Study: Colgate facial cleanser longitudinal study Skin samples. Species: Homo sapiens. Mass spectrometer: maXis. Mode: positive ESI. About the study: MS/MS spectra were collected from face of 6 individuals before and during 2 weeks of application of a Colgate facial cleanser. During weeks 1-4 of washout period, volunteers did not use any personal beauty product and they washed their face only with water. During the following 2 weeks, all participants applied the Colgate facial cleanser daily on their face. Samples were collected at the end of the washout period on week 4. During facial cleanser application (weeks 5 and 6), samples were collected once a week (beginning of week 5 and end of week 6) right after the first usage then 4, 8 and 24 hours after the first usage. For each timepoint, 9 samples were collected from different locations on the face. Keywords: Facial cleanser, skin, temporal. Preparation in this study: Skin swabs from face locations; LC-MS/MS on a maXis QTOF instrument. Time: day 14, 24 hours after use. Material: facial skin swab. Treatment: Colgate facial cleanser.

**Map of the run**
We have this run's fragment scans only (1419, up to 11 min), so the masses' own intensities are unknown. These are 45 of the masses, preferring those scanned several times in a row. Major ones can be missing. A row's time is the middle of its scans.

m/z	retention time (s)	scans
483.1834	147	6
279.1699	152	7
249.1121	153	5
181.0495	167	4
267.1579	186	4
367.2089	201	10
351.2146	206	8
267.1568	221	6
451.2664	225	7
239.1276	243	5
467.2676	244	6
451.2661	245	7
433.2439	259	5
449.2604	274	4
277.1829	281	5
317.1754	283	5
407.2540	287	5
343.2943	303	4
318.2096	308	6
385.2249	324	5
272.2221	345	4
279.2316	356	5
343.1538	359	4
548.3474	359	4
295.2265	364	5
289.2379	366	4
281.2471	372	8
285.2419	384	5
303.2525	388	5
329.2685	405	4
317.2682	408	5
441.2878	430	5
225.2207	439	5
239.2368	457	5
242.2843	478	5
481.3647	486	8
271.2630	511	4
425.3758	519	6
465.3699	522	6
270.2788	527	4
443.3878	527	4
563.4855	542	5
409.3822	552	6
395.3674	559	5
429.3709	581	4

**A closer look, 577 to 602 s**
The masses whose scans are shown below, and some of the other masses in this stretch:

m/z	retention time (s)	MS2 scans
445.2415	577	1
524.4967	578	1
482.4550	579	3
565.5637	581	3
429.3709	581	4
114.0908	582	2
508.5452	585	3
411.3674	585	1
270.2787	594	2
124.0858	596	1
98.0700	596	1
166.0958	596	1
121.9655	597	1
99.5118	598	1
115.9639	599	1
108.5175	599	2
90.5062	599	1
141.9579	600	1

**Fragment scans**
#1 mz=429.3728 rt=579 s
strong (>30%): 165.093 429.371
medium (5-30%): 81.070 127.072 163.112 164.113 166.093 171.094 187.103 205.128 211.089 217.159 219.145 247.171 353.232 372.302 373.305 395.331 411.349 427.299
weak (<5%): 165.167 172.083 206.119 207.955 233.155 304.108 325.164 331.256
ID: Best ion formula, uncertain: C29H49O2+.

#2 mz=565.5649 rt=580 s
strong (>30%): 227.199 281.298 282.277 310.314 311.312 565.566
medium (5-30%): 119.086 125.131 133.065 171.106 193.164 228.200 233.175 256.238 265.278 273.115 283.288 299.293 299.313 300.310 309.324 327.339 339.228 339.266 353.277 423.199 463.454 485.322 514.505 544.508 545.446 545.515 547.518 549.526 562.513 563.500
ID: The ion is C36H73N2O2+. This scan alone may not settle the call.

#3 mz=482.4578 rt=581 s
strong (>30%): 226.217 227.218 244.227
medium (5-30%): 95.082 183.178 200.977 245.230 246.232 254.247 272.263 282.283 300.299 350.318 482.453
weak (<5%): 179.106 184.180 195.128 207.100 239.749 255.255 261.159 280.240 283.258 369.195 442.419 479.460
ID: C30H60NO3+; most likely C30H59NO3 as [M+H]+. No structure assigned. This scan alone may not settle the call. (p = 0.89).
Annotated peaks:
m/z 482.453 precursor
m/z 254.247 C16H32NO+
m/z 244.227 C14H30NO2+
m/z 226.217 C14H28NO+
m/z 179.106 C11H15O2+

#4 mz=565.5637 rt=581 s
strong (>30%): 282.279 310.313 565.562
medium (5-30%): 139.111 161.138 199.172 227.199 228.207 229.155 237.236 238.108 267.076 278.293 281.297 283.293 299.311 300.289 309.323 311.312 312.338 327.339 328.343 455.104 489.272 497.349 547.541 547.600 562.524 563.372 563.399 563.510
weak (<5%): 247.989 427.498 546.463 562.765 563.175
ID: The ion is C36H73N2O2+. This scan alone may not settle the call.

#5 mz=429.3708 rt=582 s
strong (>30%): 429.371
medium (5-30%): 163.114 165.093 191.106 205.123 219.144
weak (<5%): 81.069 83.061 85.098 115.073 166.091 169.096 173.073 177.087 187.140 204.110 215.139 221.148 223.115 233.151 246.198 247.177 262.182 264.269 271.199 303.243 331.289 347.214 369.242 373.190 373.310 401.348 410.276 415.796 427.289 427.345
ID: Best ion formula, uncertain: C29H49O2+.

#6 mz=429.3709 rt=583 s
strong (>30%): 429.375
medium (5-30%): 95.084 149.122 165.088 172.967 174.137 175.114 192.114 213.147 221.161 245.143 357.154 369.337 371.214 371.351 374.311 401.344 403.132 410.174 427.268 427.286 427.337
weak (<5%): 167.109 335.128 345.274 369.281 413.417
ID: The ion is C29H49O2+. This scan alone may not settle the call.

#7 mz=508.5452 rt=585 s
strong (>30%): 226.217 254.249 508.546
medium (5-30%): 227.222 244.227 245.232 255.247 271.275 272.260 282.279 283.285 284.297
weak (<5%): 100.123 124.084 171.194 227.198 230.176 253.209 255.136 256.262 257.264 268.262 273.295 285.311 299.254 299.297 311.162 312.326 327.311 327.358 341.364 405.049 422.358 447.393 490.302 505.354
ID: Best ion formula, uncertain: C34H70NO+. This scan alone may not settle the call. (p = 0.81).
Annotated peaks:
m/z 508.546 precursor
m/z 284.297 C18H38NO+
m/z 282.279 C18H36NO+
m/z 256.262 C16H34NO+
m/z 254.249 C16H32NO+
m/z 226.217 C14H28NO+

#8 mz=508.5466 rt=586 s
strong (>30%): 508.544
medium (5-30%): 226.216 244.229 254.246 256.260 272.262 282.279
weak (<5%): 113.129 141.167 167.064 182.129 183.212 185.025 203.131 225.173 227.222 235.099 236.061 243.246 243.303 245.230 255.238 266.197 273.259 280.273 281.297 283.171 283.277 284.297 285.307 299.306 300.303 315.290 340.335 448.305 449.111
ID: Best ion formula, uncertain: C34H70NO+. This scan alone may not settle the call. (p = 0.81).
Annotated peaks:
m/z 508.544 precursor
m/z 282.279 C18H36NO+
m/z 254.246 C16H32NO+
m/z 226.216 C14H28NO+

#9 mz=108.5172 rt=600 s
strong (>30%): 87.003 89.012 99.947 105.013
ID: Reads as inorganic or metal-containing ion. This scan alone may not settle the call. (p = 0.77)

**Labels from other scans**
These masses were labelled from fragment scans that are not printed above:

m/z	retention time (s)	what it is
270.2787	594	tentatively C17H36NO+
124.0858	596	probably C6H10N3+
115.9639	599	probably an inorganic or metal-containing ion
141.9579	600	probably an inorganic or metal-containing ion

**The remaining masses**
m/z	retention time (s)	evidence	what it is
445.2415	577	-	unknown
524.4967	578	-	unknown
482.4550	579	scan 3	probably C30H59NO3 [M+H]+
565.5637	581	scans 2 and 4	probably C36H73N2O2+
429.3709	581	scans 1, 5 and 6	tentatively C29H49O2+
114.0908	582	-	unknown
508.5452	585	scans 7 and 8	tentatively C34H70NO+
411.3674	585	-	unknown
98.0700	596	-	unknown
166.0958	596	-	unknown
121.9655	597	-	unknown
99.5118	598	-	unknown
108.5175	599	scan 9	probably an inorganic or metal-containing ion
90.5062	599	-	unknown